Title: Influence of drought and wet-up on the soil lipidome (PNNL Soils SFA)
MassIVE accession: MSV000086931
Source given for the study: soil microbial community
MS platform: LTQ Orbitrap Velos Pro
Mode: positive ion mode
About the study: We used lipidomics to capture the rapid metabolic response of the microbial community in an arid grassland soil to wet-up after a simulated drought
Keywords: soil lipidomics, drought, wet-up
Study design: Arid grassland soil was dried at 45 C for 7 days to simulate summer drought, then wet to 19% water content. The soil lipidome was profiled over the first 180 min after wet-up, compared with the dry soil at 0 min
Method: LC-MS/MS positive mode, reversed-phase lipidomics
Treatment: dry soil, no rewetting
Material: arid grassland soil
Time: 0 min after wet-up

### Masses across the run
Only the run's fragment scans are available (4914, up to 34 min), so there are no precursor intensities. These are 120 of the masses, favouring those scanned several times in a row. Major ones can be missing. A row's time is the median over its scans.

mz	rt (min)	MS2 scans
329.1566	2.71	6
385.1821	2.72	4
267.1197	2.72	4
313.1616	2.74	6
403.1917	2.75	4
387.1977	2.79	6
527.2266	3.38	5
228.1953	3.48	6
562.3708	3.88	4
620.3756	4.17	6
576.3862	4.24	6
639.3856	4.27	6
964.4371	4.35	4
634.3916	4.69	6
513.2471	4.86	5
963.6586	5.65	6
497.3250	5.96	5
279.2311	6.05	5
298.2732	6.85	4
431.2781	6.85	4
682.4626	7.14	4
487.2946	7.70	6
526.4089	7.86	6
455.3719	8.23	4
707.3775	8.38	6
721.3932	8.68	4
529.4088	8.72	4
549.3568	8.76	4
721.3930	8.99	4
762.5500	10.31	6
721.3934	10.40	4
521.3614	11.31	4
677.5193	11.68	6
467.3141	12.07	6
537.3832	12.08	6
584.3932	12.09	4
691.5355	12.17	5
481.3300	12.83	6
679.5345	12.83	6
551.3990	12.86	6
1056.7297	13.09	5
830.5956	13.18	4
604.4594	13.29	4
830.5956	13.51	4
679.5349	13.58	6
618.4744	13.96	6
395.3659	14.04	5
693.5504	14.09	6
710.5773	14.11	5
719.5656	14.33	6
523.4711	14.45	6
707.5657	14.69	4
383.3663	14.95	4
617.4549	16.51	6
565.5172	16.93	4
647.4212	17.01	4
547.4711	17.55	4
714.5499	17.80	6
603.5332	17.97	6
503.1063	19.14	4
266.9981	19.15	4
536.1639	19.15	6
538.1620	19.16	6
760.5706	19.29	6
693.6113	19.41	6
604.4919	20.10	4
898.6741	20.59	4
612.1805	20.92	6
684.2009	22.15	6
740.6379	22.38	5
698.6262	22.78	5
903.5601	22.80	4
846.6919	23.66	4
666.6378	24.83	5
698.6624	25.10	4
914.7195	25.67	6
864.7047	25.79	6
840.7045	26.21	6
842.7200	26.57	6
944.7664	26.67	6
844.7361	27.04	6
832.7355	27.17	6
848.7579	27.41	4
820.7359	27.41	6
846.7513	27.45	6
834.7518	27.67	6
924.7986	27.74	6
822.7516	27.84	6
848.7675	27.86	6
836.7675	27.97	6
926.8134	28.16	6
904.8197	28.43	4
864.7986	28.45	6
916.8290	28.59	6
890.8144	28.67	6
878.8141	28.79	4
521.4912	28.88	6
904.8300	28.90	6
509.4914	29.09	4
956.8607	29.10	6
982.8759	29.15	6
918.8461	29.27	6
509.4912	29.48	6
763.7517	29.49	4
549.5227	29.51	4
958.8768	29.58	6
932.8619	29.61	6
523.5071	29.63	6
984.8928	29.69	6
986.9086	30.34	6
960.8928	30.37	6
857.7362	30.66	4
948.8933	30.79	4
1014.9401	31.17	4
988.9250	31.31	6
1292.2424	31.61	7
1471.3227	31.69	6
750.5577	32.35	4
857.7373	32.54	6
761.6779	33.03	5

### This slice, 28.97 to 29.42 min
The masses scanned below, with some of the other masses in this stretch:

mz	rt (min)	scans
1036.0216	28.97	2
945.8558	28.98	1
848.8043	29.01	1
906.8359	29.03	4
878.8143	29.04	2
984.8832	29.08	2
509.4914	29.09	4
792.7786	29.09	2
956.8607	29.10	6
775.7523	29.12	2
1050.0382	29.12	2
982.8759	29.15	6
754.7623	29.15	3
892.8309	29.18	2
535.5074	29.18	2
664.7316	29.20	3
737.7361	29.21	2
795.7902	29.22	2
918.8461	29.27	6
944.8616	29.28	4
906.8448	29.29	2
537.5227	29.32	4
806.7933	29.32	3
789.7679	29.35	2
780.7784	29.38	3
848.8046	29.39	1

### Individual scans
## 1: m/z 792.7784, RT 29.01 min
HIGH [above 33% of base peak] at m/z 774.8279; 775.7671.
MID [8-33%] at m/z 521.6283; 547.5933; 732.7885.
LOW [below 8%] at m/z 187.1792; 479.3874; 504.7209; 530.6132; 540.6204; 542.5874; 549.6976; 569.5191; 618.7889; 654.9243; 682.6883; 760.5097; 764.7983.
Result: Ion formula probably C51H102NO4+. A better scan would help confirm this.

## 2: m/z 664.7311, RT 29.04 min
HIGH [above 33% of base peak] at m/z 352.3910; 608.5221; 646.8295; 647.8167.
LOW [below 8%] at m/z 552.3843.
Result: Likely inorganic or metal-containing ion. A better scan would help confirm this.

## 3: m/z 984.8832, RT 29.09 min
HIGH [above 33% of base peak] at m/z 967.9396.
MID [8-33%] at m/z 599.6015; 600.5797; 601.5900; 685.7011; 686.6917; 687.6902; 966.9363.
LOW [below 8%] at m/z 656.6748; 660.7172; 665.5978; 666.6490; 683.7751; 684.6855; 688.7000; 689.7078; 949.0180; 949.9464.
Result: The ion is C63H116NO6+. The selected precursor is its M+2 isotope peak.

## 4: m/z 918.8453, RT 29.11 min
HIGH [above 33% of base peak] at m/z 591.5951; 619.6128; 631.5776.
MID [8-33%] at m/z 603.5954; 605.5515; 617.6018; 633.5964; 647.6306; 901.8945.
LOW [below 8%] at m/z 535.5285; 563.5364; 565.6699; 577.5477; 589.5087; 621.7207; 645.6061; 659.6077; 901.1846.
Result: Ion formula probably C58H112NO6+.

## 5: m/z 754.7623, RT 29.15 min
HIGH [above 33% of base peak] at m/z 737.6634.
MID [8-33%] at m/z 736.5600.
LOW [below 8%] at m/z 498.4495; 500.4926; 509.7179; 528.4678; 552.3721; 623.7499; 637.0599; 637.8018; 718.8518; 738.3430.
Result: Ion formula probably C48H100NO4+. This ion alone may not settle the call. Much of the strong signal is not assigned to this ion.

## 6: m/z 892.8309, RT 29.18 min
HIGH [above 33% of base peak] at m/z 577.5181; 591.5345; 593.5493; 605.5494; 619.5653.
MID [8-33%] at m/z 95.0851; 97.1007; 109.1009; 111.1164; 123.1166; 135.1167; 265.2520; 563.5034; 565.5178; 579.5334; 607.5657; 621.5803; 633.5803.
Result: Lipid: TG 53:1 (C56H106O6, [M+NH4]+).
Assigned peaks:
m/z 95.0851 C7H11+
m/z 97.1007 C7H13+
m/z 109.1009 C8H13+
m/z 111.1164 C8H15+
m/z 123.1166 C9H15+
m/z 135.1167 C10H15+
m/z 265.2520 C18H33O+
m/z 563.5034 C36H67O4+
m/z 565.5178 C36H69O4+
m/z 577.5181 C37H69O4+
m/z 579.5334 C37H71O4+
m/z 591.5345 C38H71O4+
m/z 593.5493 C38H73O4+
m/z 605.5494 C39H73O4+
m/z 607.5657 C39H75O4+
m/z 619.5653 C40H75O4+
m/z 621.5803 C40H77O4+
m/z 633.5803 C41H77O4+

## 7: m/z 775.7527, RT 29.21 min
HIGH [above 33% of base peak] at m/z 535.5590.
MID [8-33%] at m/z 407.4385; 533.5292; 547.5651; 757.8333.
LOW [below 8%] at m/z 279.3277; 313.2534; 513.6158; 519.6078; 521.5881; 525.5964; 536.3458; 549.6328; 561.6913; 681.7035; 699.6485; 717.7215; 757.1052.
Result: Ion formula probably C51H99O4+. This ion alone may not settle the call. Much of the strong signal is not assigned to this ion.

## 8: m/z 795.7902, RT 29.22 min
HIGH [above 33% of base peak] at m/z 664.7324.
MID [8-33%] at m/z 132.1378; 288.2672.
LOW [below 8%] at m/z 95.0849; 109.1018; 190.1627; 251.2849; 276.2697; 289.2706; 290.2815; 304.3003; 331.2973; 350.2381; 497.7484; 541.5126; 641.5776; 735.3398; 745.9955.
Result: Ion formula probably C50H103N2O4+. This ion alone may not settle the call.
Assigned peaks:
m/z 132.1378 C7H18NO+
m/z 288.2672 C20H34N+
m/z 664.7324 C45H94NO+ (C5H9NO3 lost)

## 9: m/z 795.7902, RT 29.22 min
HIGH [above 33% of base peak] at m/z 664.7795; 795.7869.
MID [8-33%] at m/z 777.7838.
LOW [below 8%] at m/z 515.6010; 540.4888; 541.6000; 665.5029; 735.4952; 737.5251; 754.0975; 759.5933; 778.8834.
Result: Ion formula probably C50H103N2O4+. This ion alone may not settle the call.

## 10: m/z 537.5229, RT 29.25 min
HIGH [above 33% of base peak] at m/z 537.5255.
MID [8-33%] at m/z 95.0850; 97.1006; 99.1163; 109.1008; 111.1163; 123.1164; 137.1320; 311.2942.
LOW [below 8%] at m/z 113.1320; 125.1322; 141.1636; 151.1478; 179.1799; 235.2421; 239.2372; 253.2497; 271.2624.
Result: Ranked ion formulas (unconfirmed): C35H69O3+ 0.87. The first would be C35H68O3 as [M+H]+. If C35H69O3+: peaks explained: 311.2942 C20H39O2+, 271.2624 C17H35O2+, 239.2372 C16H31O+, 235.2421 C17H31+, 179.1799 C13H23+, 151.1478 C11H19+, 141.1636 C10H21+, 137.1320 C10H17+, 125.1322 C9H17+, 123.1164 C9H15+, 113.1320 C8H17+, 111.1163 C8H15+, 109.1008 C8H13+, 99.1163 C7H15+, 97.1006 C7H13+, 95.0850 C7H11+.

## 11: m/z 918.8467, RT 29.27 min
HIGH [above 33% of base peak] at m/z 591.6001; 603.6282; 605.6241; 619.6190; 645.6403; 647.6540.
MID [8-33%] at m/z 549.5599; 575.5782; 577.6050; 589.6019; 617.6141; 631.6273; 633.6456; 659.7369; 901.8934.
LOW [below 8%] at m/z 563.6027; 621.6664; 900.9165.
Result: Ion formula probably C58H112NO6+.

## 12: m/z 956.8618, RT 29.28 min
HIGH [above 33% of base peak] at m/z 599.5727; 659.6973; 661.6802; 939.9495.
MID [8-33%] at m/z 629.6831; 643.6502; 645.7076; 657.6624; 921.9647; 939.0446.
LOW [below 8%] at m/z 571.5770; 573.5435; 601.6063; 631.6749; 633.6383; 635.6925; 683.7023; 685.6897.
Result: Ion formula probably C61H114NO6+.

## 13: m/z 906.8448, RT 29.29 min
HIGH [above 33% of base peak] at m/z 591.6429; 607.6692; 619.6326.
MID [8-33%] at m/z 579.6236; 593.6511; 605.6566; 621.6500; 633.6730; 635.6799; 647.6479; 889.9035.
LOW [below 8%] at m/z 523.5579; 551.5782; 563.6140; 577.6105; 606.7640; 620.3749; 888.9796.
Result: Ion formula probably C57H112NO6+.

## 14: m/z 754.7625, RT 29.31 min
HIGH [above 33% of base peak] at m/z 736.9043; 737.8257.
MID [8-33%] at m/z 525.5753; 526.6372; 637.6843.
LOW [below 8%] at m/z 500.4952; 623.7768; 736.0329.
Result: Ion formula probably C48H100NO4+. A better scan would help confirm this.

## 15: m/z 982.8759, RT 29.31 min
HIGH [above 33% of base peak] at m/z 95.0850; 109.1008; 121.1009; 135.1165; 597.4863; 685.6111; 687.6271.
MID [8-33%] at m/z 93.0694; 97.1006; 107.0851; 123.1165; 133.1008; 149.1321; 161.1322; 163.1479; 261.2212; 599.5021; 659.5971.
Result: Level 3: TG 60:5 | C63H112O6 | [M+NH4]+.
Assigned peaks:
m/z 93.0694 C7H9+
m/z 95.0850 C7H11+
m/z 97.1006 C7H13+
m/z 107.0851 C8H11+
m/z 109.1008 C8H13+
m/z 121.1009 C9H13+
m/z 123.1165 C9H15+
m/z 133.1008 C10H13+
m/z 135.1165 C10H15+
m/z 149.1321 C11H17+
m/z 161.1322 C12H17+
m/z 163.1479 C12H19+
m/z 261.2212 C18H29O+
m/z 597.4863 C39H65O4+
m/z 599.5021 C39H67O4+
m/z 659.5971 C43H79O4+
m/z 685.6111 C45H81O4+
m/z 687.6271 C45H83O4+

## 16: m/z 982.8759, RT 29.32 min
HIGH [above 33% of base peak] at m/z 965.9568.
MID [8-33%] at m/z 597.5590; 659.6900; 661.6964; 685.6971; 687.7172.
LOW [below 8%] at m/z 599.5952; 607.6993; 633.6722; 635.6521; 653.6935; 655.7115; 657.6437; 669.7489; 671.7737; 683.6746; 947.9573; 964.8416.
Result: Ion formula probably C63H116NO6+. A better scan would help confirm this.

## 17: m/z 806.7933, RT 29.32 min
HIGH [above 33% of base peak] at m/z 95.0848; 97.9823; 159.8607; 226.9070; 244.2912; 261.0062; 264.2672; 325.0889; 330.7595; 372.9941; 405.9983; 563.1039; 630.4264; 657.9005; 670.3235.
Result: Ion formula probably C52H104NO4+. A better scan would help confirm this.

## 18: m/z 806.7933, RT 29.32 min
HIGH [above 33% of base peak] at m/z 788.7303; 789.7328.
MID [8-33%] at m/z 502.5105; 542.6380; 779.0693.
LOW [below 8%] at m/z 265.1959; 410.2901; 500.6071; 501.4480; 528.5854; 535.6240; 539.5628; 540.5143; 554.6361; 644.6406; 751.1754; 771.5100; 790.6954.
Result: Ion formula probably C52H104NO4+. A better scan would help confirm this.

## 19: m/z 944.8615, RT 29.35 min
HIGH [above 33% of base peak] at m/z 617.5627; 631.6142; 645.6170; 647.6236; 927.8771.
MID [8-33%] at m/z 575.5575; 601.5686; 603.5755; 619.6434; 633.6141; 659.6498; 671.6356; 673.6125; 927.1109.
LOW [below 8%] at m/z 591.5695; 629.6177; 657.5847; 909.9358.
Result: Ion formula probably C60H114NO6+.

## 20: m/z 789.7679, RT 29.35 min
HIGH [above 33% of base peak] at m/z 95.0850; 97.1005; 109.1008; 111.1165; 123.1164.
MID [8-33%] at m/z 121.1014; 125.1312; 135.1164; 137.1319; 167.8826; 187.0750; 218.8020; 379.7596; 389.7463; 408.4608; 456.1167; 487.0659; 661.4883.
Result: Ion formula probably C52H101O4+. This ion alone may not settle the call.
Assigned peaks:
m/z 95.0850 C7H11+
m/z 97.1005 C7H13+
m/z 109.1008 C8H13+
m/z 111.1165 C8H15+
m/z 121.1014 C9H13+
m/z 123.1164 C9H15+
m/z 125.1312 C9H17+
m/z 135.1164 C10H15+
m/z 137.1319 C10H17+

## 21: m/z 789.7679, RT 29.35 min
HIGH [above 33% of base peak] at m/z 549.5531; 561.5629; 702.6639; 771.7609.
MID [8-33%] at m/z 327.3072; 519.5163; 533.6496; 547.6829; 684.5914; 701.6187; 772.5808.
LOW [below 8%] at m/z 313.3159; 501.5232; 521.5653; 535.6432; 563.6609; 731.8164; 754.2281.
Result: Ion formula probably C52H101O4+. This ion alone may not settle the call.

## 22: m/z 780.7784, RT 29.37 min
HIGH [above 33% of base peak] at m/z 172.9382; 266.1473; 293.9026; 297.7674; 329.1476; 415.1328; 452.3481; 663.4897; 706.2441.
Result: Ion formula probably C50H102NO4+. A better scan would help confirm this.

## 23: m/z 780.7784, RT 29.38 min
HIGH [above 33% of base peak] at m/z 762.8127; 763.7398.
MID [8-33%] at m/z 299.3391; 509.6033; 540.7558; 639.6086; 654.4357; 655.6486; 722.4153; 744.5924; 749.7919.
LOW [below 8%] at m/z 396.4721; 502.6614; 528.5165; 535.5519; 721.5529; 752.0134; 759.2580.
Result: Ion formula probably C50H102NO4+. A better scan would help confirm this.

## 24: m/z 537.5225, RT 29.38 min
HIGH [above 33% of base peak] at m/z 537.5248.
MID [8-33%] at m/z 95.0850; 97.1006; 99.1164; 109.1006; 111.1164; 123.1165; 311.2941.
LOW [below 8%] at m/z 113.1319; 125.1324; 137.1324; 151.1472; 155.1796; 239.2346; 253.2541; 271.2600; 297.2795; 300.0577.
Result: Ranked ion formulas (unconfirmed): C35H69O3+ 0.86. The first would be C35H68O3 as [M+H]+. If C35H69O3+: fragments: 311.2941 C20H39O2+, 297.2795 C19H37O2+, 155.1796 C11H23+, 151.1472 C11H19+, 137.1324 C10H17+, 125.1324 C9H17+, 123.1165 C9H15+, 113.1319 C8H17+, 111.1164 C8H15+, 109.1006 C8H13+, 99.1164 C7H15+, 97.1006 C7H13+, 95.0850 C7H11+.

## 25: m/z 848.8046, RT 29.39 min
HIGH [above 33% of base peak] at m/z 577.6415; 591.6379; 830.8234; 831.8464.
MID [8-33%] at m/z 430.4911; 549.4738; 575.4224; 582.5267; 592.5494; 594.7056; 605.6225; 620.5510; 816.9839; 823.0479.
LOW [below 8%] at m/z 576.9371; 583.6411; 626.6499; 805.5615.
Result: Ion formula probably C54H106NO5+. A better scan would help confirm this.

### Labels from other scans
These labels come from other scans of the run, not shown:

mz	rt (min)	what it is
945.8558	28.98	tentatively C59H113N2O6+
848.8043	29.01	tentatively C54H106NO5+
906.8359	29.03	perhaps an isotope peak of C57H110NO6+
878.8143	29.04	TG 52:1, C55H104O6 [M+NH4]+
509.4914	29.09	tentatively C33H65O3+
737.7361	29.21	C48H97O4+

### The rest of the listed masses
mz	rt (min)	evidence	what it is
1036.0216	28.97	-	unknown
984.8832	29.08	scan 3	perhaps an isotope peak of C63H116NO6+
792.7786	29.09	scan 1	tentatively C51H102NO4+
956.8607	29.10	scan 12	tentatively C61H114NO6+
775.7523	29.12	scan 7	tentatively C51H99O4+ (the spectrum may be mixed)
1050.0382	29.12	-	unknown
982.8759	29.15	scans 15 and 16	TG 60:5, C63H112O6 [M+NH4]+
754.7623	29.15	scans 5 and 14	tentatively C48H100NO4+ (the spectrum may be mixed)
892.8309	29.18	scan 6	TG 53:1, C56H106O6 [M+NH4]+
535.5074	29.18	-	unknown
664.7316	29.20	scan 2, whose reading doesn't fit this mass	unknown
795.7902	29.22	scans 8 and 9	tentatively C50H103N2O4+
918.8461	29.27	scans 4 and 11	tentatively C58H112NO6+
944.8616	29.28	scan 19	tentatively C60H114NO6+
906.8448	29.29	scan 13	tentatively C57H112NO6+
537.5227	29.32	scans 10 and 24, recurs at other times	unknown (perhaps background, or a peak's tail)
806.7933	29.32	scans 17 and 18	tentatively C52H104NO4+
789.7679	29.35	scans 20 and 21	tentatively C52H101O4+
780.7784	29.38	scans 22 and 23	tentatively C50H102NO4+
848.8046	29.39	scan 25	tentatively C54H106NO5+